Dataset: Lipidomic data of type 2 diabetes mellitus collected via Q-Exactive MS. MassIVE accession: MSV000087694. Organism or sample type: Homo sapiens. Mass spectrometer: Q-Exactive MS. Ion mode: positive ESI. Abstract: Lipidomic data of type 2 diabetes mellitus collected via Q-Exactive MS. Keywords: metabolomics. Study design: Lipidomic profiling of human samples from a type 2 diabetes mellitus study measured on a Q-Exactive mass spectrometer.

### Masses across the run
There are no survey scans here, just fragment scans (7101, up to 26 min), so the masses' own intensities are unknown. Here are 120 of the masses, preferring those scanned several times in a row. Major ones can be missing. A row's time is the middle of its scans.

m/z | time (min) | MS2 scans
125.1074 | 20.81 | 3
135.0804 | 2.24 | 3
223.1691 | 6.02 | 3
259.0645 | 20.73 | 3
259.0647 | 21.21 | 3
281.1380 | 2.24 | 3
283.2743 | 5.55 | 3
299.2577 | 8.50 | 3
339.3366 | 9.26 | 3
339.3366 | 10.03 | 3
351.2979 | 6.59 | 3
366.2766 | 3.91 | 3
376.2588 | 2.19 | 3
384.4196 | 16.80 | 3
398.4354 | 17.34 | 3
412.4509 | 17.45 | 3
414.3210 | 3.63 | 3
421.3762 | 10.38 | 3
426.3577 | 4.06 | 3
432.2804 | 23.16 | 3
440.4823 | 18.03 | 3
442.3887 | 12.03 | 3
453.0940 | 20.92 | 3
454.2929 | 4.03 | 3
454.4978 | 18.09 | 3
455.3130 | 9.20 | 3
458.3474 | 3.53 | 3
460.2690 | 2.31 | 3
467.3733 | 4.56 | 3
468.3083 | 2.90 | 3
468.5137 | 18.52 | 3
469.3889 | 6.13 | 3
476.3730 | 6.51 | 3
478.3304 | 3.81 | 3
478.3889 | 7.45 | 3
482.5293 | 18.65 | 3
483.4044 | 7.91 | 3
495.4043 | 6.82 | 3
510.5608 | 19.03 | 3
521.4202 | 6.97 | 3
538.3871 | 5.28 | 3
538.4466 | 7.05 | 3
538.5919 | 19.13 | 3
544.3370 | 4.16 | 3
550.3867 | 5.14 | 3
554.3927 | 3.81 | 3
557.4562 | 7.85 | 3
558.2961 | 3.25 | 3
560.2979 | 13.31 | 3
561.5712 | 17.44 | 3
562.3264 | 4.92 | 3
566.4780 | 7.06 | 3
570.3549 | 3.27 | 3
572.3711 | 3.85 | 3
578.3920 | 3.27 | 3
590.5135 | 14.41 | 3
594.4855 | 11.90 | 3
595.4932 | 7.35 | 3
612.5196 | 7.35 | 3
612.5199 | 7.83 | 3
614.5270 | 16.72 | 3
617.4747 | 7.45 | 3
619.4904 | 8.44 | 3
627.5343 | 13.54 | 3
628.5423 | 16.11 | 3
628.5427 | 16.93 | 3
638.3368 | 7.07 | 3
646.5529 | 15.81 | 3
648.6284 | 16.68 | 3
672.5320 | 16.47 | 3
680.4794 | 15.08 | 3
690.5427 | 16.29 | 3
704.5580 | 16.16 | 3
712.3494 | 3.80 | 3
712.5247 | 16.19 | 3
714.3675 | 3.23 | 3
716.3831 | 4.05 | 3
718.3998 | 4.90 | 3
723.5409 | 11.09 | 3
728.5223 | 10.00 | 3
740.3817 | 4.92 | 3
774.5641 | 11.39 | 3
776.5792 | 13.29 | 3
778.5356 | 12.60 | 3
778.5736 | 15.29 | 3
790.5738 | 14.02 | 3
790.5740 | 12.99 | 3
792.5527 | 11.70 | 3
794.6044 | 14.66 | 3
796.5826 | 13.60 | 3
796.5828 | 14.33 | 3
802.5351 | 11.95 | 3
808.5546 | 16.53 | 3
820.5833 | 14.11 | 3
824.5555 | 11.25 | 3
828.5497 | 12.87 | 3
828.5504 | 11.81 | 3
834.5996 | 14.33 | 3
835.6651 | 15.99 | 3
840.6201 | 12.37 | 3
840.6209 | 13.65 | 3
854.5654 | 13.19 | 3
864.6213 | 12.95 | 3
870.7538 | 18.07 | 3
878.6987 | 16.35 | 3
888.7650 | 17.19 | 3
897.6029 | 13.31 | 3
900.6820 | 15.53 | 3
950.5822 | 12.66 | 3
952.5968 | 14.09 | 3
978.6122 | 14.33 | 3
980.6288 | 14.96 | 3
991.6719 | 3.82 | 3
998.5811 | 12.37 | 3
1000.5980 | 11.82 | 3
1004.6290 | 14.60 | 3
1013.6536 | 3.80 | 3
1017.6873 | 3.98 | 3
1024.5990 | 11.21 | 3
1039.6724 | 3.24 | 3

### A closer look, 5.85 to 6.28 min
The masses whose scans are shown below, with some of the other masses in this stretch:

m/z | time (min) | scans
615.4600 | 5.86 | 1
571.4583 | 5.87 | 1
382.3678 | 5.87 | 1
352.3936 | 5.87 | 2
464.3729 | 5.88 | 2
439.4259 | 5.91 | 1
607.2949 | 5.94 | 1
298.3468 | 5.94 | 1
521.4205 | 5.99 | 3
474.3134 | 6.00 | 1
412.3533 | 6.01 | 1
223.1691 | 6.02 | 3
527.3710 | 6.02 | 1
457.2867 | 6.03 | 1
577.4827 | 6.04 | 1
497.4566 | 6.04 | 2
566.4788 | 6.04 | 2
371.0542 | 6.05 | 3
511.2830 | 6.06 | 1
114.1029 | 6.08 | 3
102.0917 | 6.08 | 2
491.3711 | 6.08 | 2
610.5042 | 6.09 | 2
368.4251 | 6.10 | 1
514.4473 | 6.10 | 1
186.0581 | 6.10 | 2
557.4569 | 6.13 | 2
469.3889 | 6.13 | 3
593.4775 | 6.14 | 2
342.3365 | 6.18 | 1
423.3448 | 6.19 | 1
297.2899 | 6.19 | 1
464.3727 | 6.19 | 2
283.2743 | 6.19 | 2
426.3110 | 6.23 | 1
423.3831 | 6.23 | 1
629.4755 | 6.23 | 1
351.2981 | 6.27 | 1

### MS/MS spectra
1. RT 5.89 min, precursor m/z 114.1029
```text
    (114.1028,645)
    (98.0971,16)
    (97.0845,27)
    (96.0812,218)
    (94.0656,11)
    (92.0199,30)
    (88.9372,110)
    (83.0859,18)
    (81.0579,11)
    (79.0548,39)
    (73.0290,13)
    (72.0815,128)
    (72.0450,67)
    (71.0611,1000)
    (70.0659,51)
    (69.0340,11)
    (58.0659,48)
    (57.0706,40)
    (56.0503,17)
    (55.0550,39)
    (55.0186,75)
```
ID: Peaks explained: 72.0815 C4H10N+, 71.0611 C3H7N2+, 70.0659 C4H8N+, 58.0659 C3H8N+. C5H12N3+; most likely C5H11N3 as [M+H]+. No structure assigned. (p = 0.73)

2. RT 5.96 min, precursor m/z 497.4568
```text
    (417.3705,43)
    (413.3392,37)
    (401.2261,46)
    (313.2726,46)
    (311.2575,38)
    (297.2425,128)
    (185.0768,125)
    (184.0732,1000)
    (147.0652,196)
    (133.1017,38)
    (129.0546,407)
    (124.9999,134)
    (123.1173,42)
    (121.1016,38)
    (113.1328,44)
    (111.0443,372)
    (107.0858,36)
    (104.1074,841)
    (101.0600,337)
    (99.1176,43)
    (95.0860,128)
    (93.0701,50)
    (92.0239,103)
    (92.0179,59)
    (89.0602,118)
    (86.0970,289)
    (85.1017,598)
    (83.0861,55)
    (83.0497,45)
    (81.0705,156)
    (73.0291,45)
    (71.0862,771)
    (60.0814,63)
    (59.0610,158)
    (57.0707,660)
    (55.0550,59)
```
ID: Small ions: 129.0546 C6H9O3+, 111.0443 C6H7O2+, 104.1074 C5H14NO+, 85.1017 C6H13+, 71.0862 C5H11+.

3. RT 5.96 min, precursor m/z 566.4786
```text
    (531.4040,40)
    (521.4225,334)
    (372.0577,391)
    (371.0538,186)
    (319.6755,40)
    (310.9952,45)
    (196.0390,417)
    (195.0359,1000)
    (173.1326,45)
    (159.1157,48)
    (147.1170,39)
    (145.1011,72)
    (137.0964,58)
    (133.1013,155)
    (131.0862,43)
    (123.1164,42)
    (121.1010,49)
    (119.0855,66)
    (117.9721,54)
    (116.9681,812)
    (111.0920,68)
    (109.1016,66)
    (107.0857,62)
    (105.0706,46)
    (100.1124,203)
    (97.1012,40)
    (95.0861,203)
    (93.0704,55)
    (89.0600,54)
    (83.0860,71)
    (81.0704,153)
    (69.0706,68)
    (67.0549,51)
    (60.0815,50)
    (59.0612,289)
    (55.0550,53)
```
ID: Neutral losses: C2H7N to 521.4225. Small ions: 145.1011 C11H13+, 133.1013 C10H13+, 100.1124 C6H14N+, 95.0861 C7H11+, 81.0704 C6H9+.

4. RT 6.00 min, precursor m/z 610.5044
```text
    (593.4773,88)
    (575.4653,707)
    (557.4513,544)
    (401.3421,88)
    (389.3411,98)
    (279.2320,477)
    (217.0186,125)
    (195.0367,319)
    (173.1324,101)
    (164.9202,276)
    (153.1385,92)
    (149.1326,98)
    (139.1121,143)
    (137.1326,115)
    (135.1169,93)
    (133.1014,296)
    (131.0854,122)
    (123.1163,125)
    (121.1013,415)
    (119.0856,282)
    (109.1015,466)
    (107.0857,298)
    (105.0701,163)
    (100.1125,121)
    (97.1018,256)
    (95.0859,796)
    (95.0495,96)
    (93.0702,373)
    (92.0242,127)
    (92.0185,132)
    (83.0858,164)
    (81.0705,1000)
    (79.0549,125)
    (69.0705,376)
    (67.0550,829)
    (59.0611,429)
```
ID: Fragments: 95.0859 C7H11+, 81.0705 C6H9+, 67.0550 C5H7+. Ion formula probably C36H68NO6+.

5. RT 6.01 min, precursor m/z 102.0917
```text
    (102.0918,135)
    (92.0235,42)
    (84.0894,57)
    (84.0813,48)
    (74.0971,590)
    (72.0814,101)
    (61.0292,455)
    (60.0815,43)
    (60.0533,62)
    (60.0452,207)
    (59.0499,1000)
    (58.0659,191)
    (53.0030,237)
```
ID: Neutral losses: CO to 74.0971, CH2O to 72.0814, C3H6 to 60.0452. Fragment formulas: 84.0813 C5H10N+, 74.0971 C4H12N+, 72.0814 C4H10N+, 60.0452 C2H6NO+, 59.0499 C3H7O+, 58.0659 C3H8N+. Ion formula probably C5H12NO+. (p = 0.90)

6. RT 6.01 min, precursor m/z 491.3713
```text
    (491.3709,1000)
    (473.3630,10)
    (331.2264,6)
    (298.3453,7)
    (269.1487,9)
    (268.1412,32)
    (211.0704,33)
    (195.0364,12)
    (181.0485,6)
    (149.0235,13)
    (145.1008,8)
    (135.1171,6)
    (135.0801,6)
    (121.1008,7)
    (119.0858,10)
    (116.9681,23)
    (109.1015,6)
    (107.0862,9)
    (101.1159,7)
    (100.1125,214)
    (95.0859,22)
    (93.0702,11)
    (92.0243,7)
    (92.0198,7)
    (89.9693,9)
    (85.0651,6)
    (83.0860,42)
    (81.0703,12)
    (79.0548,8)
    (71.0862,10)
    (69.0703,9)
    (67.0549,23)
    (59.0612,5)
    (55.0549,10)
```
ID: Small ions: 100.1125 C6H14N+, 95.0859 C7H11+, 83.0860 C6H11+, 81.0703 C6H9+, 67.0549 C5H7+.

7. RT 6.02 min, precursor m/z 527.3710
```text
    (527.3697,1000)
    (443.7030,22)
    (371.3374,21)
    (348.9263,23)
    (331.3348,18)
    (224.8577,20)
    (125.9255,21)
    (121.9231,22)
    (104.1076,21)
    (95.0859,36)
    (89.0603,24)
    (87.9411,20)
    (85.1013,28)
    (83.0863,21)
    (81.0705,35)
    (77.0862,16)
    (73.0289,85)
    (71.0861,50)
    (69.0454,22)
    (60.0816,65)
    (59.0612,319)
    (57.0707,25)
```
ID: Ion formula probably C31H52NaO5+. Another ion of the same compound would help confirm this.

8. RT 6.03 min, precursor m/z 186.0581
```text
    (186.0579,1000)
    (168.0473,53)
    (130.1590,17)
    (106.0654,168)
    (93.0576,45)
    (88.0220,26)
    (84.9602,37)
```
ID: Neutral losses: H2O to 168.0473. Fragments: 168.0473 C8H10NOS+, 106.0654 C7H8N+. Ion formula probably C8H12NO2S+. (p = 0.62)

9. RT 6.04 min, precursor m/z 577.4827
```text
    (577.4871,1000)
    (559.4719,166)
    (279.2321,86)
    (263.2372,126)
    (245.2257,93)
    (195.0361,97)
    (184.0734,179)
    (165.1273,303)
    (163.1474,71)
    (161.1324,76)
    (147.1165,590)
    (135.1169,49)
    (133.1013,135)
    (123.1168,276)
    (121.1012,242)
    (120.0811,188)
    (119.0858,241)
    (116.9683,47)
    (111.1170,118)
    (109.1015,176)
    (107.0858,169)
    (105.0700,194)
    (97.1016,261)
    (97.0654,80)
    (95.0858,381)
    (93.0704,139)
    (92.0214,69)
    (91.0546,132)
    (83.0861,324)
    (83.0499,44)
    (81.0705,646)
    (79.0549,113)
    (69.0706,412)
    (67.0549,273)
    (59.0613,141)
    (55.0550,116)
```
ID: Small ions: 123.1168 C9H15+, 95.0858 C7H11+, 83.0861 C6H11+, 81.0705 C6H9+, 69.0706 C5H9+.

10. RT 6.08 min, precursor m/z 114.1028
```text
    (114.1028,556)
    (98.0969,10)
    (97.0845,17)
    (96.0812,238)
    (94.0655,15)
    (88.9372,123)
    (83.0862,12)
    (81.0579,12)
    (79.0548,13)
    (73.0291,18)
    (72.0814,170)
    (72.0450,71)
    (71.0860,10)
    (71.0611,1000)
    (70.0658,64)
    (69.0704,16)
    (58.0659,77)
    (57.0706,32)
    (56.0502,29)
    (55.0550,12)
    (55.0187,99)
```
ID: Fragments: 72.0814 C4H10N+, 71.0611 C3H7N2+, 70.0658 C4H8N+, 58.0659 C3H8N+. C5H12N3+; most likely C5H11N3 as [M+H]+. No structure assigned. (p = 0.73)

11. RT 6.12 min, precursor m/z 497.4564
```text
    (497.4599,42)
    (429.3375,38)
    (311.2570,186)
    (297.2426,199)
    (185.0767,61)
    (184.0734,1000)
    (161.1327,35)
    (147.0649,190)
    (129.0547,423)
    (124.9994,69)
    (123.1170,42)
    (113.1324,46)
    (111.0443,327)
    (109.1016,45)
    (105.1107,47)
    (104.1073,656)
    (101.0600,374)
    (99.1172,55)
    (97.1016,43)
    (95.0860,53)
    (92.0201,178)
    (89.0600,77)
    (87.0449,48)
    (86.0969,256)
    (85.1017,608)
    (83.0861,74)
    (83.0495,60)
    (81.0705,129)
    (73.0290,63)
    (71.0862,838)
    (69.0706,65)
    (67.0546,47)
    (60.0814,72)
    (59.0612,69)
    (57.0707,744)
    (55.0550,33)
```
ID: Small ions: 129.0547 C6H9O3+, 104.1073 C5H14NO+, 101.0600 C5H9O2+, 85.1017 C6H13+, 71.0862 C5H11+.

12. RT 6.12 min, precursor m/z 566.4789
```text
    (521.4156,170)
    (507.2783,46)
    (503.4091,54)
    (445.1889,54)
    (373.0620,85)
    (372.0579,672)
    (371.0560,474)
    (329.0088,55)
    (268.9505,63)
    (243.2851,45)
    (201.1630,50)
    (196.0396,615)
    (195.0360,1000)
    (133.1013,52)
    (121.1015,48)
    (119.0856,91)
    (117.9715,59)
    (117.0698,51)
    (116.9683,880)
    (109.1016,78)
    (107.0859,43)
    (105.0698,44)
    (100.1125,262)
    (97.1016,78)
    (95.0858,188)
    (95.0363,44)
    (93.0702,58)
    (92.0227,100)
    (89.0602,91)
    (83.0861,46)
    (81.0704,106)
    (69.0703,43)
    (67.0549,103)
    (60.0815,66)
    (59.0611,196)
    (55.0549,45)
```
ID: Small ions: 100.1125 C6H14N+, 95.0858 C7H11+, 81.0704 C6H9+, 67.0549 C5H7+, 59.0611 C2H7N2+.

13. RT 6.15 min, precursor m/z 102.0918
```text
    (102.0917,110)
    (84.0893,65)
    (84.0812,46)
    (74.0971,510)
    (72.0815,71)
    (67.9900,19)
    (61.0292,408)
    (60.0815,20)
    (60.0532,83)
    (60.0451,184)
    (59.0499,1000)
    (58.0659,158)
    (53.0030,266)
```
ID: Neutral losses: CO to 74.0971, C3H6 to 60.0451. Assigned ions: 84.0812 C5H10N+, 74.0971 C4H12N+, 72.0815 C4H10N+, 60.0451 C2H6NO+, 59.0499 C3H7O+, 58.0659 C3H8N+. Ion formula probably C5H12NO+. (p = 0.90)

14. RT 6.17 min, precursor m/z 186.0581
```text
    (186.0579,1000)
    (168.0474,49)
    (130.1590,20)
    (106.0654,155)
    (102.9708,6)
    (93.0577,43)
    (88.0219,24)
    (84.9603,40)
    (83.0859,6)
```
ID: Neutral losses: H2O to 168.0474. Fragments: 168.0474 C8H10NOS+, 106.0654 C7H8N+. Ion formula probably C8H12NO2S+. (p = 0.62)

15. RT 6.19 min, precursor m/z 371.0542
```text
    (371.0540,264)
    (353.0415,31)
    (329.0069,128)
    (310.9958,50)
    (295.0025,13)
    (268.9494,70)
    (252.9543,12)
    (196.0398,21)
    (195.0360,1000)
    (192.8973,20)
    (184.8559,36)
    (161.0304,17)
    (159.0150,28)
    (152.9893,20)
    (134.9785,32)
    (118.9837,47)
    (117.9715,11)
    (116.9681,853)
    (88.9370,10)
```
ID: Likely metal adduct ion. (p = 0.78)

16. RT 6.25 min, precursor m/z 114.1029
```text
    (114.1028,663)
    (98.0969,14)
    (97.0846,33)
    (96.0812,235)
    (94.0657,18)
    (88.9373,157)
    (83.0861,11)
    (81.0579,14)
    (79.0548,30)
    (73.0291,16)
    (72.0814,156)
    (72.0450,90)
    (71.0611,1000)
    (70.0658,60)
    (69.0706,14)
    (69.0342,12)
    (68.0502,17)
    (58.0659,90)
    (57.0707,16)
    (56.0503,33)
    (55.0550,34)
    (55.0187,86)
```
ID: Assigned product ions: 72.0814 C4H10N+, 71.0611 C3H7N2+, 58.0659 C3H8N+. C5H12N3+; most likely C5H11N3 as [M+H]+. No structure assigned. (p = 0.73)

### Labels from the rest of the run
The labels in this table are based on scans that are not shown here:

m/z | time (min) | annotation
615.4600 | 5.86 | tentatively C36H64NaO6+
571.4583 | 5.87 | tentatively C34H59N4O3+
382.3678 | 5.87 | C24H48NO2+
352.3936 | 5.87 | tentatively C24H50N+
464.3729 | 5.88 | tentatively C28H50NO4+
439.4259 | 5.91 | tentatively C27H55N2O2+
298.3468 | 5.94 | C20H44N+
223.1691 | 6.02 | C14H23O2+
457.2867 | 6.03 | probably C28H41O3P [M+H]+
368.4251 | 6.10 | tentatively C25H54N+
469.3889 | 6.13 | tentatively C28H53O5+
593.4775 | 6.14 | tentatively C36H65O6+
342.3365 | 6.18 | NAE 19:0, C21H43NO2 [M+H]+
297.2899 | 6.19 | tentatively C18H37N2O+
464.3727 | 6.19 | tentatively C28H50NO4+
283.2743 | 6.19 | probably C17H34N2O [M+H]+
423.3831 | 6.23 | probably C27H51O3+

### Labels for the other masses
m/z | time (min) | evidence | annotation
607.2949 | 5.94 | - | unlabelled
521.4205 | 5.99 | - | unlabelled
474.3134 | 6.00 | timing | probably [M+NH4]+ of the molecule that gives 457.2867 (C28H41O3P)
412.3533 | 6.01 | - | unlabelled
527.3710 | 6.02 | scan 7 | tentatively C31H52NaO5+
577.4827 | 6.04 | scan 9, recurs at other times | unlabelled (perhaps background, or a peak's tail)
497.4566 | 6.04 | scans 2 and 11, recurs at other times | unlabelled (perhaps background, or a peak's tail)
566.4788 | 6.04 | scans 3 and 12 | unlabelled
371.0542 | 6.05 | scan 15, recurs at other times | probably a metal adduct ion (perhaps background, or a peak's tail)
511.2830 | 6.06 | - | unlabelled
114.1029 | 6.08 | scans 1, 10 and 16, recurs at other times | probably C5H11N3 [M+H]+ (perhaps background, or a peak's tail)
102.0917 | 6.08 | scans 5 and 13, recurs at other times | tentatively C5H12NO+ (perhaps background, or a peak's tail)
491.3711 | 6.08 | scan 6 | unlabelled
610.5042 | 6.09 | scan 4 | tentatively C36H68NO6+
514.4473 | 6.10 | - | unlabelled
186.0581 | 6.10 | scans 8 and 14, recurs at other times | tentatively C8H12NO2S+ (perhaps background, or a peak's tail)
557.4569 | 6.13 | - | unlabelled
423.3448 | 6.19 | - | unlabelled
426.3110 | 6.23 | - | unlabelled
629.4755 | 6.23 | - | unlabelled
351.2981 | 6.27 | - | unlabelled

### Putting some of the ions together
- At 6.03 min, 2 masses probably come from one molecule, C28H41O3P: 457.2867 [M+H]+ and 474.3134 [M+NH4]+.